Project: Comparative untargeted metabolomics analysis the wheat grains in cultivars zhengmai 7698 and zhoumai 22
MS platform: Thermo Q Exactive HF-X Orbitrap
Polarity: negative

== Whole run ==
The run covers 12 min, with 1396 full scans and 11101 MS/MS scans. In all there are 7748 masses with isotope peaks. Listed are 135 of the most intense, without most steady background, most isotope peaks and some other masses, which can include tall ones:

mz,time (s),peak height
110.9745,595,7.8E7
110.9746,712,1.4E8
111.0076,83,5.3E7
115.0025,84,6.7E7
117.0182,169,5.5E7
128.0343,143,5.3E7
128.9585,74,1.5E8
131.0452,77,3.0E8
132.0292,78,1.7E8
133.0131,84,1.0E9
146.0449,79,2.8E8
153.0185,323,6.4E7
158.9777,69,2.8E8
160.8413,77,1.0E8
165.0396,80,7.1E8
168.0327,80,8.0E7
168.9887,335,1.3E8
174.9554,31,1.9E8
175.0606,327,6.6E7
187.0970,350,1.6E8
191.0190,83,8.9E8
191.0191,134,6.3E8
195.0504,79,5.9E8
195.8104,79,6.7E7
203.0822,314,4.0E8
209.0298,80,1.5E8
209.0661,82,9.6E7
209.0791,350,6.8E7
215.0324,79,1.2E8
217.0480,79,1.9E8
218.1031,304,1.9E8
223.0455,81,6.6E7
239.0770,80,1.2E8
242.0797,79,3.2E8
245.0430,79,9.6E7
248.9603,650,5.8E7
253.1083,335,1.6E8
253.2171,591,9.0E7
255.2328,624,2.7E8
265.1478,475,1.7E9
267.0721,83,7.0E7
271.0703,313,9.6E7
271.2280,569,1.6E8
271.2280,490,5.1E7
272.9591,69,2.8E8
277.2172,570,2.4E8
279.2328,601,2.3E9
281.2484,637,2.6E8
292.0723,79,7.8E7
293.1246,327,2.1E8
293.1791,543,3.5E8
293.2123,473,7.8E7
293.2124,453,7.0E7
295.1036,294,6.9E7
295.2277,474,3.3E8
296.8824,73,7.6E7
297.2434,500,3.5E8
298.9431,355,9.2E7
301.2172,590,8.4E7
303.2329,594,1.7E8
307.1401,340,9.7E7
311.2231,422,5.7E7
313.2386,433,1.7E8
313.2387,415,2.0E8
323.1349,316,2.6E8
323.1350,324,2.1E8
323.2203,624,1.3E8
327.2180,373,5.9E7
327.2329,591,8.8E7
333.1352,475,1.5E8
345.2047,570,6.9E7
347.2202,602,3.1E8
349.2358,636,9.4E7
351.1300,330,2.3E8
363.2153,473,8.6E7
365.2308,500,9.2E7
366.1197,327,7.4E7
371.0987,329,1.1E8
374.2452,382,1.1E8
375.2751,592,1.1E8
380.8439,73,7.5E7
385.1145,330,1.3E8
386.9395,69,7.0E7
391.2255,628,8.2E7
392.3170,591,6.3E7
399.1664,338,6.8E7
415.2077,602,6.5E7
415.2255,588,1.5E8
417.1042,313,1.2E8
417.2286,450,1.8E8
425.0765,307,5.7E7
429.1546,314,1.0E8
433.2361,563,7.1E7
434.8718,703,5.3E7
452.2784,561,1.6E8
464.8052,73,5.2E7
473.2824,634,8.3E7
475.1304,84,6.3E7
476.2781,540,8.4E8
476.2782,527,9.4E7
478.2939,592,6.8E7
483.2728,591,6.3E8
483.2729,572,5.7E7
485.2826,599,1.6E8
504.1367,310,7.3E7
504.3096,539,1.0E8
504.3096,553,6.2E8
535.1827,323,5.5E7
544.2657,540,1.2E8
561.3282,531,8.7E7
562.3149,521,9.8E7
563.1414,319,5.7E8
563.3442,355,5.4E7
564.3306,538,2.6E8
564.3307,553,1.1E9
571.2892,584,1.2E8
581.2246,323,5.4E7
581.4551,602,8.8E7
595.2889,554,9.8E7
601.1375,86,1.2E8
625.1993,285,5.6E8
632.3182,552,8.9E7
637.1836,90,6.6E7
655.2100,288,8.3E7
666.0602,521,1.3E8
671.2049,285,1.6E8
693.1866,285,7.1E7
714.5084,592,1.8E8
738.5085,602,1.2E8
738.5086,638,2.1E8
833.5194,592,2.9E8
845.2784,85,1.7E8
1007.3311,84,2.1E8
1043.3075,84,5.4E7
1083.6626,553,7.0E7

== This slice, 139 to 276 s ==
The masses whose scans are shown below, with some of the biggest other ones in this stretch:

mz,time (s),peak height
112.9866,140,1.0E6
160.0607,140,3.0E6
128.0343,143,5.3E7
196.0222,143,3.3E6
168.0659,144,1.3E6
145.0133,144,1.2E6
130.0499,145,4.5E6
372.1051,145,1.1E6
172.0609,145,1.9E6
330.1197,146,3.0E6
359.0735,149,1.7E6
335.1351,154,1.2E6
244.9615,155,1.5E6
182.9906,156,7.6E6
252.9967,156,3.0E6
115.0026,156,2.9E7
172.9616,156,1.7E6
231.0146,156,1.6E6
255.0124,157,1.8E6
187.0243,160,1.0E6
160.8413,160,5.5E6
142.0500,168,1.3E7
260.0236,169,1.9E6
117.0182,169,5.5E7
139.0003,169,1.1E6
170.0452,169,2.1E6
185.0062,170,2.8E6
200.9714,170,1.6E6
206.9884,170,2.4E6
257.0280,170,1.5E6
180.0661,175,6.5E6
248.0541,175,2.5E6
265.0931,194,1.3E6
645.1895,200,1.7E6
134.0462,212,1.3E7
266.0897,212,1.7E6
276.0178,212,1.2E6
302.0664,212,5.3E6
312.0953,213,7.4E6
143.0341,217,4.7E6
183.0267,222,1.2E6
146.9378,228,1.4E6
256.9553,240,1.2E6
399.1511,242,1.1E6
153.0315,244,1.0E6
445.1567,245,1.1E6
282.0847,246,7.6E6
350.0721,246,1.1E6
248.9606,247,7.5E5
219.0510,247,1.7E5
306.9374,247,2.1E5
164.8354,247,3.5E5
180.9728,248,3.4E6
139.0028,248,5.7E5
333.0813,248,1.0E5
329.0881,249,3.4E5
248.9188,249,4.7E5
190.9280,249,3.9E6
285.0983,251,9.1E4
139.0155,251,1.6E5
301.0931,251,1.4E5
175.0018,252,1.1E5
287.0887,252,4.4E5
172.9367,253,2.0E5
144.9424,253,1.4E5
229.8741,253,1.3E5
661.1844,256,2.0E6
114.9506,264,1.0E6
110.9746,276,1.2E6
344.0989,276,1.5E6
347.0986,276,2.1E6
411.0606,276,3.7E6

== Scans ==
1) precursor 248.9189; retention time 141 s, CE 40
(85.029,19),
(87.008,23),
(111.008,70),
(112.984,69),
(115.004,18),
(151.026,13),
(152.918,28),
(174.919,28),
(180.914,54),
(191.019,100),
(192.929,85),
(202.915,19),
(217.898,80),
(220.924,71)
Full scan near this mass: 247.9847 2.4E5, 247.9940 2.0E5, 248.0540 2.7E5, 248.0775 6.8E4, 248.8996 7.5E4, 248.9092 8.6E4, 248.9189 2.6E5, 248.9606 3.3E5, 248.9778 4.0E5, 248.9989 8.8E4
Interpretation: Likely inorganic or metal-containing ion. A better scan would help confirm this. The spectrum may be mixed.

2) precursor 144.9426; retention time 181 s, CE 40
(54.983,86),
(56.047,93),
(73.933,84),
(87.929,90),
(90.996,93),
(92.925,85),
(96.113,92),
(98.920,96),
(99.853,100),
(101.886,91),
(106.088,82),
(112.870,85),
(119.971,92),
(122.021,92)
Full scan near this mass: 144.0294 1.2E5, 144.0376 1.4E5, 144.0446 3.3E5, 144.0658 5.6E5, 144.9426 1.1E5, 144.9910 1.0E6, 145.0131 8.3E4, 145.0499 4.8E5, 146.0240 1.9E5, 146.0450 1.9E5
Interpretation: Likely inorganic or metal-containing ion. The spectrum may be mixed.

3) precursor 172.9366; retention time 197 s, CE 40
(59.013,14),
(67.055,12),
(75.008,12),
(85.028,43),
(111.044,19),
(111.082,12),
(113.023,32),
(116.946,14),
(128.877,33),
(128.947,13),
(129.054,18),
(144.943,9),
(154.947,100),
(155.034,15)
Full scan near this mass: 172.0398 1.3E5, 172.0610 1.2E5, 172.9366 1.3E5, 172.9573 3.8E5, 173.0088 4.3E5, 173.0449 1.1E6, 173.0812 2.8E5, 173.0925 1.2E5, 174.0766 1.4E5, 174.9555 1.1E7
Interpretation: No confident match or formula. The spectrum may be mixed.

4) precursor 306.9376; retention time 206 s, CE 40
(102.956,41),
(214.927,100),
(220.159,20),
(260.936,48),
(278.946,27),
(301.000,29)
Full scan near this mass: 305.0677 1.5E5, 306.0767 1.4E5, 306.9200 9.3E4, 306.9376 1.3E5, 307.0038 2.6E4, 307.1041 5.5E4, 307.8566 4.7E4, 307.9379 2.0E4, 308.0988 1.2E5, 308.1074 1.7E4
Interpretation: Likely inorganic or metal-containing ion. The spectrum may be mixed.

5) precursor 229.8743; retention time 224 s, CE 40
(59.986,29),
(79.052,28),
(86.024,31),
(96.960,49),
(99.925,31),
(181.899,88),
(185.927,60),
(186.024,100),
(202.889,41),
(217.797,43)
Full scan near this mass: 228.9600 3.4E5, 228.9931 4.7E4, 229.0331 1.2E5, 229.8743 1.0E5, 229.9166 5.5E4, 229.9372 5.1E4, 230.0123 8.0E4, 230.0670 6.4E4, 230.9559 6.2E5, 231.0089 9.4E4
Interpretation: Likely inorganic or metal-containing ion. The spectrum may be mixed.

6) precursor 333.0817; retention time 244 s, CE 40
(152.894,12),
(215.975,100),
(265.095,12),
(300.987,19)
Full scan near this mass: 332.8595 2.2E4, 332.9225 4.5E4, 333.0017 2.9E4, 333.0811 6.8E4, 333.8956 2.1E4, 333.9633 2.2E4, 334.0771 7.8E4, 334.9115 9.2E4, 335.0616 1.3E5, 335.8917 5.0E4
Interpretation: Ion formula probably C13H17O10-. Another ion of the same compound would help confirm this. Much of the strong signal is not assigned to this ion. The spectrum may be mixed.

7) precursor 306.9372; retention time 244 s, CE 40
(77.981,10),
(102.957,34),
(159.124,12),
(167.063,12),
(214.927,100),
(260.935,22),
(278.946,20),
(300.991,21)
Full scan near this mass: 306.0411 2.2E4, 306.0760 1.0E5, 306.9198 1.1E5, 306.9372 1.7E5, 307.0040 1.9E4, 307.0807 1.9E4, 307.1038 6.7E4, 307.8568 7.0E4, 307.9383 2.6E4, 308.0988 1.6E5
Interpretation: Likely inorganic or metal-containing ion. The spectrum may be mixed.

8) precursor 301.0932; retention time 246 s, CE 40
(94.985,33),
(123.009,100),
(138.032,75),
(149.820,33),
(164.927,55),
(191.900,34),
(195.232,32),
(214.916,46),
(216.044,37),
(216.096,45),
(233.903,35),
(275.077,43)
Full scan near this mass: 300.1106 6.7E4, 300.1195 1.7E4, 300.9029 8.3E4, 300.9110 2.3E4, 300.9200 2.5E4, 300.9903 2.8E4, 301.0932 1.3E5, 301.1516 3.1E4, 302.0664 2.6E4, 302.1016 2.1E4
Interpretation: Ion formula probably C13H17O8-. A better scan would help confirm this. Much of the strong signal is not assigned to this ion. The spectrum may be mixed.

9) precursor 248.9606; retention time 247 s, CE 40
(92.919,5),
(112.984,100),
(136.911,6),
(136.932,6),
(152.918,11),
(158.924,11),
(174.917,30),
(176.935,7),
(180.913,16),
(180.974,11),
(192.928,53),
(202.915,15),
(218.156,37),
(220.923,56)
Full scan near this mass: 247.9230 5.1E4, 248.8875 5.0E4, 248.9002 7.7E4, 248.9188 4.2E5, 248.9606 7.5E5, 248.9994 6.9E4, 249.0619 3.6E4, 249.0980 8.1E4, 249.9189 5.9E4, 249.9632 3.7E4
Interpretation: Likely inorganic or metal-containing ion. The spectrum may be mixed.

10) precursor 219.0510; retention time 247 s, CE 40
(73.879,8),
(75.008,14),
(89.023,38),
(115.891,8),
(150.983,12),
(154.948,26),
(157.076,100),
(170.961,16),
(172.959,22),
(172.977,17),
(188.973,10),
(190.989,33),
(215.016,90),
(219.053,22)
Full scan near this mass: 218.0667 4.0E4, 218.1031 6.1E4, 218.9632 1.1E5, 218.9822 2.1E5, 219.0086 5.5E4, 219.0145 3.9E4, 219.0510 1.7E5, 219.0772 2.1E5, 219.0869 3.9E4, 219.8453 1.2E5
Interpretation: Ion formula probably C8H11O7-. Another ion of the same compound would help confirm this. Much of the strong signal is not assigned to this ion. The spectrum may be mixed.

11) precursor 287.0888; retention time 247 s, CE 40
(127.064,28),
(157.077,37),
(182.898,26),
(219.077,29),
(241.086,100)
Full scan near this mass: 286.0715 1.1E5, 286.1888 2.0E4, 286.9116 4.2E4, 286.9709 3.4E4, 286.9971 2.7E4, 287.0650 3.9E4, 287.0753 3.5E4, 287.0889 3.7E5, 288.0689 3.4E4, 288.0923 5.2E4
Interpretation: Composition C11H15N2O7-; not identified further. A better scan would help confirm this.

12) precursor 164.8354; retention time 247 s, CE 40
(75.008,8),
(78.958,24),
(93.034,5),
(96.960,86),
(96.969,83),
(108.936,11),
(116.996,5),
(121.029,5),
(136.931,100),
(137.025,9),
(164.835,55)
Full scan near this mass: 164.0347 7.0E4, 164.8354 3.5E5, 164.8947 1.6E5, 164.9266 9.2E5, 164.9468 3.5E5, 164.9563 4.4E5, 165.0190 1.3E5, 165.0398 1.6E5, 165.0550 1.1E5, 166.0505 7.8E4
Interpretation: Likely inorganic or metal-containing ion. The spectrum may be mixed.

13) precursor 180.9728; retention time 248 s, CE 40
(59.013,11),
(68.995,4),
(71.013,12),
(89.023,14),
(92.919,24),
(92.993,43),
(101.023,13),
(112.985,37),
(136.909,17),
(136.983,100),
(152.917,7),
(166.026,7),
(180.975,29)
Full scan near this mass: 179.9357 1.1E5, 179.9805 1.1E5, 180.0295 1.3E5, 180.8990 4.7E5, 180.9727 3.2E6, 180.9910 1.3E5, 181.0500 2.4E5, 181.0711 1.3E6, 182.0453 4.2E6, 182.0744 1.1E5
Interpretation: Likely inorganic or metal-containing ion.

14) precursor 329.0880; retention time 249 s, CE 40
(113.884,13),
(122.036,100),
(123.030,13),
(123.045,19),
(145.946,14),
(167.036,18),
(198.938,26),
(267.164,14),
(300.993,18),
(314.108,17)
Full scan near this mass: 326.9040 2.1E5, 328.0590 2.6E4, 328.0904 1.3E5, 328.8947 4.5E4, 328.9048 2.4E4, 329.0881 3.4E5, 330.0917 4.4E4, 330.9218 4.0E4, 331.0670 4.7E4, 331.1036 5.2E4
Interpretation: Ion formula probably C14H17O9-. A better scan would help confirm this.
Chance of each structure for C14H18O9 [M-H]-: O=C(O)Cc1ccc(O)cc1OC1OC(CO)C(O)C(O)C1O 6% | Phenylacetic acid + 2O, O-Hex, O=C(O)Cc1cc(O)ccc1OC1OC(CO)C(O)C(O)C1O 4% | COc1cc(OC2OC(CO)C(O)C(O)C2O)ccc1C(=O)O 3% | not listed 87%
Peaks: 122.036: C7H6O2-• | 123.030: C3H7O5- | 123.045: C7H7O2-

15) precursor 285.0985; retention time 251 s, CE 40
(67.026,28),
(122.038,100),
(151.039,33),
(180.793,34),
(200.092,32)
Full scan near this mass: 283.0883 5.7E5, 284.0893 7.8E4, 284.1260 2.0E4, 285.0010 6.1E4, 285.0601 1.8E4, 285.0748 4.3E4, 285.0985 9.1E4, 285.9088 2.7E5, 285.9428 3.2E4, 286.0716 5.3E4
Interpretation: Ion formula probably C13H17O7-. The spectrum may be mixed.

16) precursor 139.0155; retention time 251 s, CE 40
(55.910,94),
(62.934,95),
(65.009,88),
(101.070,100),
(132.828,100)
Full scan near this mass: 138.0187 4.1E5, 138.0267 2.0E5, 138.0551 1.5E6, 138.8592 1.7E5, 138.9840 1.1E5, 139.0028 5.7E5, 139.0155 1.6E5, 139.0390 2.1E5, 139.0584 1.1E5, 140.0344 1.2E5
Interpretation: Likely inorganic or metal-containing ion. The spectrum may be mixed.

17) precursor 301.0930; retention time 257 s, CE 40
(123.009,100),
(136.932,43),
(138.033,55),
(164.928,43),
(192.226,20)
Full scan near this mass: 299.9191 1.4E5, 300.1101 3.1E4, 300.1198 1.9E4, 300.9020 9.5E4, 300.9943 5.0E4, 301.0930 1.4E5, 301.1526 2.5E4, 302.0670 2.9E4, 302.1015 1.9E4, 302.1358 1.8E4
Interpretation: Ion formula probably C13H17O8-. The spectrum may be mixed.

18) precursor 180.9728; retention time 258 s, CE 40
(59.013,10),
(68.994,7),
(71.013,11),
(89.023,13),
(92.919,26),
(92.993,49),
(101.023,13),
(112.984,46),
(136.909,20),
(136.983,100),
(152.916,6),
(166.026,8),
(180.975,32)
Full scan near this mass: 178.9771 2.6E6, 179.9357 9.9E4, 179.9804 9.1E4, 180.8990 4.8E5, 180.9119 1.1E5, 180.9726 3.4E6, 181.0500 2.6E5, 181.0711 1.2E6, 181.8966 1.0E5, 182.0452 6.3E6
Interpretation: Likely inorganic or metal-containing ion.

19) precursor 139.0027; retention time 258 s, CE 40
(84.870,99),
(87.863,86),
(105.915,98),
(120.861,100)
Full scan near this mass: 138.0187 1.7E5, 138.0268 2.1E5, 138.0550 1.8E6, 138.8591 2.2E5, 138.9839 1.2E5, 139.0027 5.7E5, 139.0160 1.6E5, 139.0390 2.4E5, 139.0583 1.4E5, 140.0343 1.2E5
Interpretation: Likely inorganic or metal-containing ion. The spectrum may be mixed.

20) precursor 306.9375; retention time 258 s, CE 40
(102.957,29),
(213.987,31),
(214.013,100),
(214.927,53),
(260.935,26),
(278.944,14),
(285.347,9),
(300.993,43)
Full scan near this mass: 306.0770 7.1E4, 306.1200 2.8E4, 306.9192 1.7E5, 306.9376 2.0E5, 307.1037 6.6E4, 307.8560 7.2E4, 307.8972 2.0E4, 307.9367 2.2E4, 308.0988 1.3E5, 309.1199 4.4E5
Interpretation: Likely inorganic or metal-containing ion. A better scan would help confirm this. The spectrum may be mixed.

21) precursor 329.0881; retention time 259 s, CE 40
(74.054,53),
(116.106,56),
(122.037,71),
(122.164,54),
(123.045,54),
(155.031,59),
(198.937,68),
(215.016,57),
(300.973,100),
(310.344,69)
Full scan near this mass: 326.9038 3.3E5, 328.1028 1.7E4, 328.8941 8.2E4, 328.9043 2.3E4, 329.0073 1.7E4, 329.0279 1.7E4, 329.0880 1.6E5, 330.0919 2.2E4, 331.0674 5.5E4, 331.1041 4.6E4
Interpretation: Ion formula probably C14H17O9-. A better scan would help confirm this. Much of the strong signal is not assigned to this ion.

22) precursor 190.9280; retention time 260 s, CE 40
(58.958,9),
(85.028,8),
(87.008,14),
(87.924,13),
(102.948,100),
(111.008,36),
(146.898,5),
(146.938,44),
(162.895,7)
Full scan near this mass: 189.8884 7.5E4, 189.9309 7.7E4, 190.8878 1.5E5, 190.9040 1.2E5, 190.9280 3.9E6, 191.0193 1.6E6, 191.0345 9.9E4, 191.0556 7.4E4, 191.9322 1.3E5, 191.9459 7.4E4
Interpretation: Likely inorganic or metal-containing ion.

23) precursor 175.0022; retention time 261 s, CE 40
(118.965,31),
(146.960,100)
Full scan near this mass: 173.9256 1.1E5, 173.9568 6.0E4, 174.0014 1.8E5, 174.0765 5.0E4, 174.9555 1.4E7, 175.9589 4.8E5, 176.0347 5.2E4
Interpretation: Likely inorganic or metal-containing ion. The spectrum may be mixed.

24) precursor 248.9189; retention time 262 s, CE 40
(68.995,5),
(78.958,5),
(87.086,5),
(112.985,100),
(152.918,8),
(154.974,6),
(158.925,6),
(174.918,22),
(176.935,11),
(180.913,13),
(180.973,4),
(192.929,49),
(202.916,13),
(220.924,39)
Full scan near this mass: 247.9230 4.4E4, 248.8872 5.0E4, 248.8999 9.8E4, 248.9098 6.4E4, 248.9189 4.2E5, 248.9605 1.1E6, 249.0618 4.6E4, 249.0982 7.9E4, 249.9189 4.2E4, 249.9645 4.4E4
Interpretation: Likely inorganic or metal-containing ion. The spectrum may be mixed.

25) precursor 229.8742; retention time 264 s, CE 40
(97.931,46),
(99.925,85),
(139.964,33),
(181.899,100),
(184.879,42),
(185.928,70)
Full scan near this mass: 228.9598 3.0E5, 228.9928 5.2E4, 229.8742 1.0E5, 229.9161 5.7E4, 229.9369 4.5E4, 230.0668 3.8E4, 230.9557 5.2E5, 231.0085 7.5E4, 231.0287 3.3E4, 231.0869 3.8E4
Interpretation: Likely inorganic or metal-containing ion. The spectrum may be mixed.

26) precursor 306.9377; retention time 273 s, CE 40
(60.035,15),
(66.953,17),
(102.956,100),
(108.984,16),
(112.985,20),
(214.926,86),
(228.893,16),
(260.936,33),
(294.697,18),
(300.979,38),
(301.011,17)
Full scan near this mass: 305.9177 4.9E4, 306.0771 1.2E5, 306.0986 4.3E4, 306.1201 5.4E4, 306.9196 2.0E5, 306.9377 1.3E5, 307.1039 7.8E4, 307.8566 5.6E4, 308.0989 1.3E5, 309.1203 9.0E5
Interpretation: Likely inorganic or metal-containing ion. The spectrum may be mixed.

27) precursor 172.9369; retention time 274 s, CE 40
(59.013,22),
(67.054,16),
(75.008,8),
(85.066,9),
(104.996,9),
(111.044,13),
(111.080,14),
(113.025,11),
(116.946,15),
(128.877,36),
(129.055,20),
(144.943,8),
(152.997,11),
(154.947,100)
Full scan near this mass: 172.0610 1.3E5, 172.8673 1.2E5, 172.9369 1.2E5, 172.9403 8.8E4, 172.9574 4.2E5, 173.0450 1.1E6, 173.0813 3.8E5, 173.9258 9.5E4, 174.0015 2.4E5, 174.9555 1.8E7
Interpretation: Likely inorganic or metal-containing ion. A better scan would help confirm this. The spectrum may be mixed.

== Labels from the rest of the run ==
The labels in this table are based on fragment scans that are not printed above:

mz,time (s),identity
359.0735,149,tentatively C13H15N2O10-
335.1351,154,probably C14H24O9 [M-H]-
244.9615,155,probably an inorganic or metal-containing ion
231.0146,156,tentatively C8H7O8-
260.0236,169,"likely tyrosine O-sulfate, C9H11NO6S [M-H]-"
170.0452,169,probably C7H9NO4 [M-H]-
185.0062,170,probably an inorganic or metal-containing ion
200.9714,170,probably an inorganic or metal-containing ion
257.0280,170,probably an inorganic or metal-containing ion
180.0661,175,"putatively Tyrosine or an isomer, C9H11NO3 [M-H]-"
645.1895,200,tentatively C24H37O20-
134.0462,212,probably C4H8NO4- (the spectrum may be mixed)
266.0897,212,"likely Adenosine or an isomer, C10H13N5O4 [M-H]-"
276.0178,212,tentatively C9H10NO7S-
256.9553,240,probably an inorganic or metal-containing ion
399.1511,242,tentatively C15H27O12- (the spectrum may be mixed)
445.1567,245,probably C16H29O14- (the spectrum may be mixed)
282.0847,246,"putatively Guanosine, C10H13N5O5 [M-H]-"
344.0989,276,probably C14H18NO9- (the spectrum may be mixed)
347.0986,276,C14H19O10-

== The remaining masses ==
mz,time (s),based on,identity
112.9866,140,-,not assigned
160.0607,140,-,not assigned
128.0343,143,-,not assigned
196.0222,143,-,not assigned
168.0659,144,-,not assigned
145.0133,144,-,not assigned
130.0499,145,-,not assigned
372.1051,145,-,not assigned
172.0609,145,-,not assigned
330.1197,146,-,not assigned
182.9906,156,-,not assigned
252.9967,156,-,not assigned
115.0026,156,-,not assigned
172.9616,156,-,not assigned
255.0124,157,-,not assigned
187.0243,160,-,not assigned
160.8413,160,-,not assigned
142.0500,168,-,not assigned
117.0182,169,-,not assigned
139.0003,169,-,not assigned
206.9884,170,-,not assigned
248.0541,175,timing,probably [M-H+HCOONa]- of the molecule that gives 180.0661 (putatively Tyrosine or an isomer)
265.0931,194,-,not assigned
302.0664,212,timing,probably [M+Cl]- of the molecule that gives 266.0897 (likely Adenosine or an isomer)
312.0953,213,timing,probably [M+HCOO]- of the molecule that gives 266.0897 (likely Adenosine or an isomer)
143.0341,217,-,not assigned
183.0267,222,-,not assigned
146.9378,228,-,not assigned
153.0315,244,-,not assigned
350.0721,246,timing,probably [M-H+HCOONa]- of the molecule that gives 282.0847 (putatively Guanosine)
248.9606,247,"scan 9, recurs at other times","probably an inorganic or metal-containing ion (perhaps background, or a peak's tail)"
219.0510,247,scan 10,tentatively C8H11O7- (the spectrum may be mixed)
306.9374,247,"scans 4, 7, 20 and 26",probably an inorganic or metal-containing ion
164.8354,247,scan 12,probably an inorganic or metal-containing ion
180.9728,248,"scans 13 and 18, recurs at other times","probably an inorganic or metal-containing ion (perhaps background, or a peak's tail)"
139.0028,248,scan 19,probably an inorganic or metal-containing ion
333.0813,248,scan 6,tentatively C13H17O10- (the spectrum may be mixed)
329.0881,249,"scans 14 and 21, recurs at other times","tentatively C14H17O9- (perhaps background, or a peak's tail)"
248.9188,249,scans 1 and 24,probably an inorganic or metal-containing ion
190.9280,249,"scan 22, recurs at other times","probably an inorganic or metal-containing ion (perhaps background, or a peak's tail)"
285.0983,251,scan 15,tentatively C13H17O7- (the spectrum may be mixed)
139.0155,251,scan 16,probably an inorganic or metal-containing ion
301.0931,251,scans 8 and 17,tentatively C13H17O8- (the spectrum may be mixed)
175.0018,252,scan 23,probably an inorganic or metal-containing ion
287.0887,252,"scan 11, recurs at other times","probably C11H15N2O7- (perhaps background, or a peak's tail)"
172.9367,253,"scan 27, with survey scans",probably an isotope peak of 170.9406
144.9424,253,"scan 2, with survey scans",probably an isotope peak of 142.9456
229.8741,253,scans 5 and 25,probably an inorganic or metal-containing ion
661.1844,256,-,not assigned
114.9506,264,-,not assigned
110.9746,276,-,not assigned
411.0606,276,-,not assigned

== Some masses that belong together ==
- At 175 s, 2 masses probably come from one molecule, putatively Tyrosine or an isomer (C9H11NO3): 180.0661 [M-H]- and 248.0541 [M-H+HCOONa]-.
- At 212 s, 3 masses probably come from one molecule, likely Adenosine or an isomer (C10H13N5O4): 266.0897 [M-H]-, 312.0953 [M+HCOO]- and 302.0664 [M+Cl]-.
- At 246 s, 2 masses probably come from one molecule, putatively Guanosine (C10H13N5O5): 282.0847 [M-H]- and 350.0721 [M-H+HCOONa]-.